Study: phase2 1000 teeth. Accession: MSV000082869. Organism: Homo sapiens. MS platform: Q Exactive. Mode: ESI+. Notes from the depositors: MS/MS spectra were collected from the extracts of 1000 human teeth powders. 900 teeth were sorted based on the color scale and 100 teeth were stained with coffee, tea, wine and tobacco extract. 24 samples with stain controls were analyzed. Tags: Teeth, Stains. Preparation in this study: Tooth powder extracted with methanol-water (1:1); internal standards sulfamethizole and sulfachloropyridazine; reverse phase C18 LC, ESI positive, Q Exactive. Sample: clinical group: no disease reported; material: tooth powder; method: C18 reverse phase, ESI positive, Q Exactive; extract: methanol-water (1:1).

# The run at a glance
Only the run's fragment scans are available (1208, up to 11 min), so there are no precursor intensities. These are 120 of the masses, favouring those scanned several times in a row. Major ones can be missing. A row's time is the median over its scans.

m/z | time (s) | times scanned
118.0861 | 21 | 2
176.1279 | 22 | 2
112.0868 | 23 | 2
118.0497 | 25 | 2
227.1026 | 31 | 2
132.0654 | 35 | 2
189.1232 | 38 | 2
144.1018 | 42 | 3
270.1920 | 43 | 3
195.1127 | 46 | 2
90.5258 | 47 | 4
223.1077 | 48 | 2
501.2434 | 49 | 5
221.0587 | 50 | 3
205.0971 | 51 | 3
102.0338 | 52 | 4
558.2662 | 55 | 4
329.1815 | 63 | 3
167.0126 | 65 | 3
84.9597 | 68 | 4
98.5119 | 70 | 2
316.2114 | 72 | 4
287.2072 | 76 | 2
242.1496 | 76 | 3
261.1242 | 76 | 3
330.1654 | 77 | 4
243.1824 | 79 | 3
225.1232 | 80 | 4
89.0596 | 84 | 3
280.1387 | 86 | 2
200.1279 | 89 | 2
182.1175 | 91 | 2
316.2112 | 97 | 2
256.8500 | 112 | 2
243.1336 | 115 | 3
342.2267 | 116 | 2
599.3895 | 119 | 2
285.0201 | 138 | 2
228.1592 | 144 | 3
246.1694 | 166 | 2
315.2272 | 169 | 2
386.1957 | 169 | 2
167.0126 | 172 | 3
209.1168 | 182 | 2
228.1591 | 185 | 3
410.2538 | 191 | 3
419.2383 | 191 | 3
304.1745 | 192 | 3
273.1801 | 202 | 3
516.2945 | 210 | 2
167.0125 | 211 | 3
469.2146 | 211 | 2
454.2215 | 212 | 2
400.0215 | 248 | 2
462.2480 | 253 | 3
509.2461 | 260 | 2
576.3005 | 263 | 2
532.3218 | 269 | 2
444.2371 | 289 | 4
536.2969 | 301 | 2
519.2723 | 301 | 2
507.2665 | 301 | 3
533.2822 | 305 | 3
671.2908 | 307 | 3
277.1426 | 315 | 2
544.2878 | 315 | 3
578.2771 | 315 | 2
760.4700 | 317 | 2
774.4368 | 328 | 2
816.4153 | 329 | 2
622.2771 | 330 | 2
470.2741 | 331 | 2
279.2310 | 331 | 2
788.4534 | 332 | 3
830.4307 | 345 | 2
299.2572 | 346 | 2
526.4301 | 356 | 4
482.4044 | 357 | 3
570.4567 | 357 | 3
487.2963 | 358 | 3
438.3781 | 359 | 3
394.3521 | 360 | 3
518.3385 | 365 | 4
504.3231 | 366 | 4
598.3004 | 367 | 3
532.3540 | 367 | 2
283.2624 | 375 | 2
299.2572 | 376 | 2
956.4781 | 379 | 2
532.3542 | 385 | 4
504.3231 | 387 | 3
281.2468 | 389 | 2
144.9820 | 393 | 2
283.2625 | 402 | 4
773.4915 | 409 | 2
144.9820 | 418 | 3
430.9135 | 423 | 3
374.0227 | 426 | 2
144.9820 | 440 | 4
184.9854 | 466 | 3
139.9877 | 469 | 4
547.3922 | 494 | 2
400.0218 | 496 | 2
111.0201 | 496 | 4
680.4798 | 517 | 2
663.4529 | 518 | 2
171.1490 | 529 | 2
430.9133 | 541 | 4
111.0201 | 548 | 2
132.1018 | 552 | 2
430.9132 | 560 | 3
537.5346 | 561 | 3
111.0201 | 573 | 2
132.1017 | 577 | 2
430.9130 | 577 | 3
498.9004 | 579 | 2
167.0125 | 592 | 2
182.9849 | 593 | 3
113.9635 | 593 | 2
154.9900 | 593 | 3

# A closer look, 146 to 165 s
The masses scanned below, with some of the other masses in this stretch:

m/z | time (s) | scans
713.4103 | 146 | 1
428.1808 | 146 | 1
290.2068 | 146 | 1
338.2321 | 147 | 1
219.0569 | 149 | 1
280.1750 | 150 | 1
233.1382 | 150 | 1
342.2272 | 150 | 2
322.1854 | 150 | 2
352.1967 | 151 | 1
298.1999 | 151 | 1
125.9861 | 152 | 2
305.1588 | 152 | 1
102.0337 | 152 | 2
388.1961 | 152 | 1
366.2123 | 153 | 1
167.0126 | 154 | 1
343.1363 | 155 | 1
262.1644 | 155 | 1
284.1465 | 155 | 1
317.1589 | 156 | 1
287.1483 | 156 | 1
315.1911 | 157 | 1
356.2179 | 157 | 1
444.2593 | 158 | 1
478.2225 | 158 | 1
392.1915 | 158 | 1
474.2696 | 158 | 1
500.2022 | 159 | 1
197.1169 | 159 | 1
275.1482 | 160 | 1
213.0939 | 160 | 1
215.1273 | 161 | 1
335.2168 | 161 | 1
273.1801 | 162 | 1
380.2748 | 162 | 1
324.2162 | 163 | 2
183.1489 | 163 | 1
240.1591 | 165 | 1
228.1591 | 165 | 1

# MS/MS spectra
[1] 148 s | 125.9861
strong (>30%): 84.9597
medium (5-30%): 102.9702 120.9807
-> Probably not a sample metabolite as such: calcium adduct ion, CaC3H4NO2+. Confidence 0.65.

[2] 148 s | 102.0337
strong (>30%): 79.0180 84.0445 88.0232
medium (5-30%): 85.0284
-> No confident formula. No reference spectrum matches.

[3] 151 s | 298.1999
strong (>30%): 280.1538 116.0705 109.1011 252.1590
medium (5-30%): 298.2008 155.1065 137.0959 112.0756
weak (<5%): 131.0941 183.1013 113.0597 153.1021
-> Mass differences fit C2H6O to 252.1590. Small ions: 155.1065 C9H15O2+, 137.0959 C9H13O+, 116.0705 C5H10NO2+, 112.0756 C6H10NO+, 109.1011 C8H13+. No confident formula. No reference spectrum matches.

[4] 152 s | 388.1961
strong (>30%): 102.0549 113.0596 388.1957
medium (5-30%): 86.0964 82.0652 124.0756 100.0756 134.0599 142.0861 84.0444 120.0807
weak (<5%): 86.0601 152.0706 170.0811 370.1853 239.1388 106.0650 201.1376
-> Ion formula probably C18H30NO8+. Another ion of the same compound would help confirm this. Confidence 0.50.
Fragment ions:
  388.1957 = C18H30NO8+ precursor
  152.0706 = C8H10NO2+
  142.0861 = C7H12NO2+
  134.0599 = C8H8NO+
  124.0756 = C7H10NO+
  120.0807 = C8H10N+
  113.0596 = C6H9O2+
  102.0549 = C4H8NO2+
  100.0756 = C5H10NO+
  86.0964 = C5H12N+
  86.0601 = C4H8NO+
  84.0444 = C4H6NO+
  82.0652 = C5H8N+

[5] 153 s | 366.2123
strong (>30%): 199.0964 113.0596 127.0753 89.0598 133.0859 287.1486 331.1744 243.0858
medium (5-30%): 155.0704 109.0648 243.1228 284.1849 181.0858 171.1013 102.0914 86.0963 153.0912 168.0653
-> Likely formula C16H28O8 ([M+NH4]+, ion C16H32NO8+). This scan alone may not settle the call. Confidence 0.74.
Fragment ions:
  331.1744 = C16H27O7+ (loss of H2O + NH3)
  287.1486 = C14H23O6+
  284.1849 = C15H26NO4+
  199.0964 = C10H15O4+
  181.0858 = C10H13O3+
  171.1013 = C9H15O3+
  168.0653 = C8H10NO3+
  155.0704 = C8H11O3+
  153.0912 = C9H13O2+
  133.0859 = C6H13O3+
  127.0753 = C7H11O2+
  113.0596 = C6H9O2+
  109.0648 = C7H9O+
  89.0598 = C4H9O2+

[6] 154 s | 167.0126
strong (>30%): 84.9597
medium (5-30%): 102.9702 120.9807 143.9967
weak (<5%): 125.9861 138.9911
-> Reads as inorganic or metal-containing ion. Confidence 0.80.

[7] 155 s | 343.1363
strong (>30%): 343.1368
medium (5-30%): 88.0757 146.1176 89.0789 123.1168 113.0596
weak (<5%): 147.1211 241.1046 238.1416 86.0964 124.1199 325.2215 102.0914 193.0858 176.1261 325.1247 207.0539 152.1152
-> Small ions: 146.1176 C7H16NO2+, 123.1168 C9H15+, 113.0596 C6H9O2+, 102.0914 C5H12NO+, 88.0757 C4H10NO+, 86.0964 C5H12N+. Commonly read as 86.0964 (leucine or isoleucine immonium), though other structures fit. No confident formula. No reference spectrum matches.

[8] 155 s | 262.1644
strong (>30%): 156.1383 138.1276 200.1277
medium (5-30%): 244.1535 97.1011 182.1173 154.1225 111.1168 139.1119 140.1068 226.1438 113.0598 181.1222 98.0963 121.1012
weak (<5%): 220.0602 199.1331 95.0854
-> The ion is C12H24NO5+. Confidence 1.00.
Fragment ions:
  244.1535 = C12H22NO4+ (loss of H2O)
  226.1438 = C12H20NO3+ (loss of 2 H2O)
  200.1277 = C10H18NO3+ (loss of C2H6O2)
  182.1173 = C10H16NO2+
  181.1222 = C11H17O2+
  156.1383 = C9H18NO+
  154.1225 = C9H16NO+
  140.1068 = C8H14NO+
  139.1119 = C9H15O+
  138.1276 = C9H16N+
  121.1012 = C9H13+
  113.0598 = C6H9O2+
  111.1168 = C8H15+
  98.0963 = C6H12N+
  97.1011 = C7H13+

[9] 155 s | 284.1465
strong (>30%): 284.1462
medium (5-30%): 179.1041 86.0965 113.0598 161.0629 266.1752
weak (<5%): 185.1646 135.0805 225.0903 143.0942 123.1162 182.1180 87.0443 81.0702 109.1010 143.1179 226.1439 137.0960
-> The ion is C12H23NNaO5+. Another ion of the same compound would help confirm this. Confidence 0.91.
Fragment ions:
  284.1462 = C12H23NNaO5+ precursor
  226.1439 = C12H20NO3+
  182.1180 = C10H16NO2+
  179.1041 = C9H16NaO2+
  137.0960 = C9H13O+
  135.0805 = C9H11O+
  123.1162 = C9H15+
  113.0598 = C6H9O2+
  109.1010 = C8H13+
  87.0443 = C4H7O2+
  86.0965 = C5H12N+
  81.0702 = C6H9+

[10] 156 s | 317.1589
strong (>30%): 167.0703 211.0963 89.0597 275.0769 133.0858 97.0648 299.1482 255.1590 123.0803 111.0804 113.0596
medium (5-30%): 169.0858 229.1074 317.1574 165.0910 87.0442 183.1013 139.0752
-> The ion is C15H25O7+. Confidence 0.92.
Fragment ions:
  317.1574 = C15H25O7+ precursor
  299.1482 = C15H23O6+ (loss of H2O)
  255.1590 = C14H23O4+ (loss of CH2O3)
  229.1074 = C11H17O5+ (loss of C4H8O2)
  211.0963 = C11H15O4+
  183.1013 = C10H15O3+
  169.0858 = C9H13O3+
  167.0703 = C9H11O3+
  165.0910 = C10H13O2+
  139.0752 = C8H11O2+
  133.0858 = C6H13O3+
  123.0803 = C8H11O+
  113.0596 = C6H9O2+
  111.0804 = C7H11O+
  97.0648 = C6H9O+
  89.0597 = C4H9O2+
  87.0442 = C4H7O2+

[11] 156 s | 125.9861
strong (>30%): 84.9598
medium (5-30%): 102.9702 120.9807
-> Probably not a sample metabolite as such: calcium adduct ion, CaC3H4NO2+. Confidence 0.65.

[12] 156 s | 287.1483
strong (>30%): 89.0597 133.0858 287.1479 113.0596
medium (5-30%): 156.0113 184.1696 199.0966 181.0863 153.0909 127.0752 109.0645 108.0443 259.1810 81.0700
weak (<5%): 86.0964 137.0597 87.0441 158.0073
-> Ion formula probably C14H23O6+. This scan alone may not settle the call. Confidence 0.74.
Fragment ions:
  287.1479 = C14H23O6+ precursor
  199.0966 = C10H15O4+ (loss of C4H8O2)
  181.0863 = C10H13O3+
  153.0909 = C9H13O2+
  137.0597 = C8H9O2+
  133.0858 = C6H13O3+
  127.0752 = C7H11O2+
  113.0596 = C6H9O2+
  109.0645 = C7H9O+
  89.0597 = C4H9O2+
  81.0700 = C6H9+

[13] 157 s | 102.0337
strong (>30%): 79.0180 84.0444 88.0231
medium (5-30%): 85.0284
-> No confident formula. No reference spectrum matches.

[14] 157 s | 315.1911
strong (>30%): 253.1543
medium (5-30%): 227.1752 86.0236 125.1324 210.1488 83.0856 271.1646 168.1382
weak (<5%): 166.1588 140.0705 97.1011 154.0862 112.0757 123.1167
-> Likely formula C15H26N2O5 ([M+H]+, ion C15H27N2O5+). Confidence 0.98.
Fragment ions:
  271.1646 = C13H23N2O4+ (loss of C2H4O)
  253.1543 = C13H21N2O3+ (loss of C2H6O2)
  227.1752 = C12H23N2O2+ (loss of C3H4O3)
  210.1488 = C12H20NO2+
  168.1382 = C10H18NO+
  166.1588 = C11H20N+
  140.0705 = C7H10NO2+
  125.1324 = C9H17+
  86.0236 = C3H4NO2+
  83.0856 = C6H11+

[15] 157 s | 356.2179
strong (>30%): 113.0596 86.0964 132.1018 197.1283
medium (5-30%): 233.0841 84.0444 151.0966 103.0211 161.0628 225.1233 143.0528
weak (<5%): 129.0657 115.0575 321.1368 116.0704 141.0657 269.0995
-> The ion is C17H30N3O5+. Confidence 1.00.
Fragment ions:
  225.1233 = C11H17N2O3+
  197.1283 = C10H17N2O2+
  151.0966 = C6H15O4+
  132.1018 = C6H14NO2+
  113.0596 = C6H9O2+
  86.0964 = C5H12N+
  84.0444 = C4H6NO+

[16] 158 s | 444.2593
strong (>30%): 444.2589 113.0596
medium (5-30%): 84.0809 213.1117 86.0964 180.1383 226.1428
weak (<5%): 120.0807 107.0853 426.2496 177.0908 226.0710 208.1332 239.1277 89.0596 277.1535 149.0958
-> Tentative formulas, best first: C22H38NO8+ 0.75. Assuming C22H38NO8+: assigned ions: 426.2496 C22H36NO7+, 226.1428 C12H20NO3+, 213.1117 C11H17O4+, 180.1383 C11H18NO+, 120.0807 C8H10N+, 113.0596 C6H9O2+, 107.0853 C8H11+, 86.0964 C5H12N+, 84.0809 C5H10N+. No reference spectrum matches.

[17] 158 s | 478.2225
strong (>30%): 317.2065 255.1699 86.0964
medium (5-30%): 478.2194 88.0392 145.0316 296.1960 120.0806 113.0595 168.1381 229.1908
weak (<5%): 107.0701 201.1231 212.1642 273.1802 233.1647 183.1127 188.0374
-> Small ions: 120.0806 C8H10N+, 88.0392 C3H6NO2+, 86.0964 C5H12N+. Commonly read as 86.0964 (leucine or isoleucine immonium), though other structures fit. No confident formula. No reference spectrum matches.

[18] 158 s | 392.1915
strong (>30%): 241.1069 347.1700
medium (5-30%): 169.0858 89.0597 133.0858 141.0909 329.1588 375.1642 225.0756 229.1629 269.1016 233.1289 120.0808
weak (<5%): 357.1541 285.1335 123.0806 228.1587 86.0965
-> Mass differences fit NH3 to 375.1642, CH3NO to 347.1700. Small ions: 141.0909 C8H13O2+, 133.0858 C6H13O3+, 120.0808 C8H10N+, 89.0597 C4H9O2+. Commonly read as 133.0858 (polyethylene glycol unit), 89.0597 (polyethylene glycol unit), though other structures fit. No confident formula. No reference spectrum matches.

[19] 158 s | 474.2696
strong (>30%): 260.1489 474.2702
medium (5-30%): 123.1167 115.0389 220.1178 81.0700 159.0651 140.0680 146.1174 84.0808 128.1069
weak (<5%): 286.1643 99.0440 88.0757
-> Likely formula C23H39NO9 ([M+H]+, ion C23H40NO9+). Confidence 0.94. Class: Carboxylic acids and derivatives.
Fragment ions:
  474.2702 = C23H40NO9+ precursor
  286.1643 = C14H24NO5+
  260.1489 = C12H22NO5+
  220.1178 = C9H18NO5+
  159.0651 = C7H11O4+
  146.1174 = C7H16NO2+
  128.1069 = C7H14NO+
  123.1167 = C9H15+
  115.0389 = C5H7O3+
  84.0808 = C5H10N+
  81.0700 = C6H9+
Structure candidates for C23H39NO9 [M+H]+, most likely first:
  COC(=O)CCC(=O)OCCOCCN1C(C)(C)CC(OC(=O)CCC(=O)OC)CC1(C)C (in silico), p=0.22
  none of these, p=0.78

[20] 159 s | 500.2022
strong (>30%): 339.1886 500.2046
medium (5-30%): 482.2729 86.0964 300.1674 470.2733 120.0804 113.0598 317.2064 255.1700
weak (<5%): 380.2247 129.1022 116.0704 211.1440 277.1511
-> Small ions: 120.0804 C8H10N+, 113.0598 C6H9O2+, 86.0964 C5H12N+. No confident formula. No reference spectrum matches.

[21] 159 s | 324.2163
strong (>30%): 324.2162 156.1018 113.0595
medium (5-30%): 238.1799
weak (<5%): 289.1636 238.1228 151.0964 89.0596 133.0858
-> Likely formula C18H29NO4 ([M+H]+, ion C18H30NO4+). Confidence 0.81.
Fragment ions:
  324.2162 = C18H30NO4+ precursor
  238.1799 = C14H24NO2+ (loss of C4H6O2)
  156.1018 = C8H14NO2+
  113.0595 = C6H9O2+

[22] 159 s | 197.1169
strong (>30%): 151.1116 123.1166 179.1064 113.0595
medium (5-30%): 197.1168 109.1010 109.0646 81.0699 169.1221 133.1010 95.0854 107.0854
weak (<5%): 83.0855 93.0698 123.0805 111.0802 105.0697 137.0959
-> The ion is C11H17O3+. Confidence 1.00.
Fragment ions:
  197.1168 = C11H17O3+ precursor
  179.1064 = C11H15O2+ (loss of H2O)
  169.1221 = C10H17O2+ (loss of CO)
  151.1116 = C10H15O+ (loss of CH2O2)
  133.1010 = C10H13+ (loss of CH2O2 + H2O)
  123.1166 = C9H15+ (loss of C2H2O3)
  113.0595 = C6H9O2+ (loss of C5H8O)
  109.1010 = C8H13+ (loss of C3H4O3)
  109.0646 = C7H9O+ (loss of C4H8O2)
  107.0854 = C8H11+ (loss of C3H6O3)
  95.0854 = C7H11+
  83.0855 = C6H11+
  81.0699 = C6H9+

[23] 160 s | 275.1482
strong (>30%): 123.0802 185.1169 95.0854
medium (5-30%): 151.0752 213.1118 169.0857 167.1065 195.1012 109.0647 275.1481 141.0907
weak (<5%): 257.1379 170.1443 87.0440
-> Likely formula C13H22O6 ([M+H]+, ion C13H23O6+). Confidence 0.96.
Fragment ions:
  275.1481 = C13H23O6+ precursor
  213.1118 = C11H17O4+ (loss of C2H6O2)
  195.1012 = C11H15O3+
  185.1169 = C10H17O3+ (loss of C3H6O3)
  169.0857 = C9H13O3+
  167.1065 = C10H15O2+
  151.0752 = C9H11O2+
  141.0907 = C8H13O2+
  123.0802 = C8H11O+
  109.0647 = C7H9O+
  95.0854 = C7H11+

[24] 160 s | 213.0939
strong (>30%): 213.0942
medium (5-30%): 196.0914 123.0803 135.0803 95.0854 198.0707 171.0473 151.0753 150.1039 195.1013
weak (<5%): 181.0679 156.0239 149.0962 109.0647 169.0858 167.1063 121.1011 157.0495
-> Likely formula C11H16O2S ([M+H]+, ion C11H17O2S+). Confidence 0.91.
Fragment ions:
  213.0942 = C11H17O2S+ precursor
  198.0707 = C10H14O2S+•
  196.0914 = C11H16OS+•
  181.0679 = C10H13OS+ (loss of CH4O)
  171.0473 = C8H11O2S+ (loss of C3H6)
  167.1063 = C10H15O2+ (loss of CH2S)
  156.0239 = C7H8O2S+•
  151.0753 = C9H11O2+ (loss of C2H6S)
  150.1039 = C10H14O+•
  149.0962 = C10H13O+ (loss of CH4OS)
  135.0803 = C9H11O+ (loss of C2H6OS)
  123.0803 = C8H11O+ (loss of C3H6OS)
  121.1011 = C9H13+ (loss of C2H4O2S)
  109.0647 = C7H9O+
  95.0854 = C7H11+

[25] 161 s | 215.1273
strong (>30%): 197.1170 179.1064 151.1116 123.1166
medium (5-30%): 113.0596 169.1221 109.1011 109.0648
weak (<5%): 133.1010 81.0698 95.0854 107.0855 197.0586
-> Likely formula C11H18O4 ([M+H]+, ion C11H19O4+). Confidence 0.94.
Fragment ions:
  197.1170 = C11H17O3+ (loss of H2O)
  179.1064 = C11H15O2+ (loss of 2 H2O)
  169.1221 = C10H17O2+ (loss of CH2O2)
  151.1116 = C10H15O+ (loss of CH2O2 + H2O)
  123.1166 = C9H15+ (loss of C2H4O4)
  113.0596 = C6H9O2+
  109.1011 = C8H13+
  109.0648 = C7H9O+

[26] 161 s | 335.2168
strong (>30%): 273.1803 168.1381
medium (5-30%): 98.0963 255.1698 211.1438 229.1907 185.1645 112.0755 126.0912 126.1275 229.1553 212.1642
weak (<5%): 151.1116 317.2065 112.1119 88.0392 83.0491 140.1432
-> Likely formula C15H30N2O6 ([M+H]+, ion C15H31N2O6+). Confidence 1.00. Class: Carboxylic acids and derivatives.
Fragment ions:
  273.1803 = C13H25N2O4+ (loss of C2H6O2)
  255.1698 = C13H23N2O3+
  229.1907 = C12H25N2O2+
  229.1553 = C11H21N2O3+
  212.1642 = C12H22NO2+
  185.1645 = C10H21N2O+
  168.1381 = C10H18NO+
  126.1275 = C8H16N+
  126.0912 = C7H12NO+
  112.0755 = C6H10NO+
  98.0963 = C6H12N+
Structure candidates for C15H30N2O6 [M+H]+, most likely first:
  CC(CCNC(=O)OCCO)CC(C)(C)CNC(=O)OCCO, p=0.19
  CC(CNC(=O)OCCO)CC(C)(C)CCNC(=O)OCCO, p=0.11
  O=C(NCCCCCCCCCNC(=O)OCCO)OCCO (in silico), p=0.04
  none of these, p=0.66

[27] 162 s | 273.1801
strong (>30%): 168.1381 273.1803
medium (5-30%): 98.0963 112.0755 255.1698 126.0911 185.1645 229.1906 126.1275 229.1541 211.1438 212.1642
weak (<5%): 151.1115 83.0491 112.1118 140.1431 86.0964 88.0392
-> The ion is C13H25N2O4+. Confidence 1.00.
Fragment ions:
  273.1803 = C13H25N2O4+ precursor
  255.1698 = C13H23N2O3+ (loss of H2O)
  229.1906 = C12H25N2O2+ (loss of CO2)
  229.1541 = C11H21N2O3+ (loss of C2H4O)
  212.1642 = C12H22NO2+ (loss of CH3NO2)
  211.1438 = C11H19N2O2+ (loss of C2H6O2)
  185.1645 = C10H21N2O+ (loss of C3H4O3)
  168.1381 = C10H18NO+
  151.1115 = C10H15O+
  126.1275 = C8H16N+
  126.0911 = C7H12NO+
  112.1118 = C7H14N+
  112.0755 = C6H10NO+
  98.0963 = C6H12N+
  83.0491 = C5H7O+

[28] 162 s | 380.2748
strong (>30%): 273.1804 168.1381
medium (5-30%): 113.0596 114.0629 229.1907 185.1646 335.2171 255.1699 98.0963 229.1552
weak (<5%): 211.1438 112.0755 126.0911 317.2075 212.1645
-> Small ions: 113.0596 C6H9O2+, 98.0963 C6H12N+. No confident formula. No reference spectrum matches.

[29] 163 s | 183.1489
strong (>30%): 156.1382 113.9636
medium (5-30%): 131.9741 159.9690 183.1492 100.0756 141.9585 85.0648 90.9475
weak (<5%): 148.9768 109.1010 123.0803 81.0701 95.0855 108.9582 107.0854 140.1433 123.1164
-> Likely formula C10H18N2O ([M+H]+, ion C10H19N2O+). This scan alone may not settle the call. Confidence 0.79.
Fragment ions:
  183.1492 = C10H19N2O+ precursor
  156.1382 = C9H18NO+ (loss of HCN)
  100.0756 = C5H10NO+ (loss of C5H9N)
  85.0648 = C5H9O+ (loss of C5H10N2)

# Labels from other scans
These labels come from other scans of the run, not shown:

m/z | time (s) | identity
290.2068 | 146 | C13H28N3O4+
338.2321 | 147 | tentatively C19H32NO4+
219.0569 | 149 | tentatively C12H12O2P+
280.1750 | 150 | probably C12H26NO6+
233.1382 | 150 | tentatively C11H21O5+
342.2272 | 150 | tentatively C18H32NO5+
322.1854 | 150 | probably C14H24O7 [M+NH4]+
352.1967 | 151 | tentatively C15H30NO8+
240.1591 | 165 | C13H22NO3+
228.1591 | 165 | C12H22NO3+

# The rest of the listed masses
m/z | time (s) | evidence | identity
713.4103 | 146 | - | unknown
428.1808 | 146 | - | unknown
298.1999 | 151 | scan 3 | unknown
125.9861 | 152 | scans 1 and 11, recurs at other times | probably a calcium adduct ion (perhaps background, or a peak's tail)
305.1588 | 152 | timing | probably [M+H]+ of the molecule that gives 322.1854 (C14H24O7)
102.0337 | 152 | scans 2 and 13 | unknown
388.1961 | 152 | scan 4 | tentatively C18H30NO8+
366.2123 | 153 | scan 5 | probably C16H28O8 [M+NH4]+
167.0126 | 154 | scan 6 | probably an inorganic or metal-containing ion
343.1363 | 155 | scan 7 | unknown
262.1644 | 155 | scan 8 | C12H24NO5+
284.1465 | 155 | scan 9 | probably C12H23NNaO5+
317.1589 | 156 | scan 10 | C15H25O7+
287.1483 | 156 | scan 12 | tentatively C14H23O6+
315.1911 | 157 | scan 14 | probably C15H26N2O5 [M+H]+
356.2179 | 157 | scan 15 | C17H30N3O5+
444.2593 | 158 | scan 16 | unknown
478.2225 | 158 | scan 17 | unknown
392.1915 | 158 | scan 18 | unknown
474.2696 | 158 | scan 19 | probably C23H39NO9 [M+H]+
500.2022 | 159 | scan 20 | unknown
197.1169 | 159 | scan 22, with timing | probably [M+H-H2O]+ of the molecule that gives 215.1273 (C11H18O4)
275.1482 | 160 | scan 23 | probably C13H22O6 [M+H]+
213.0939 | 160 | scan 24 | probably C11H16O2S [M+H]+
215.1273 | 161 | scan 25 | probably C11H18O4 [M+H]+
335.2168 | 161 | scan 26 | probably C15H30N2O6 [M+H]+
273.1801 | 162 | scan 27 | C13H25N2O4+
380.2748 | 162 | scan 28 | unknown
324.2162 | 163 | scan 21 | probably C18H29NO4 [M+H]+
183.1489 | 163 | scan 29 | probably C10H18N2O [M+H]+

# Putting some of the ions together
- At 150 s, 2 masses probably come from one molecule, C14H24O7: 322.1854 [M+NH4]+ and 305.1588 [M+H]+.
- At 161 s, 2 masses probably come from one molecule, C11H18O4: 215.1273 [M+H]+ and 197.1169 [M+H-H2O]+.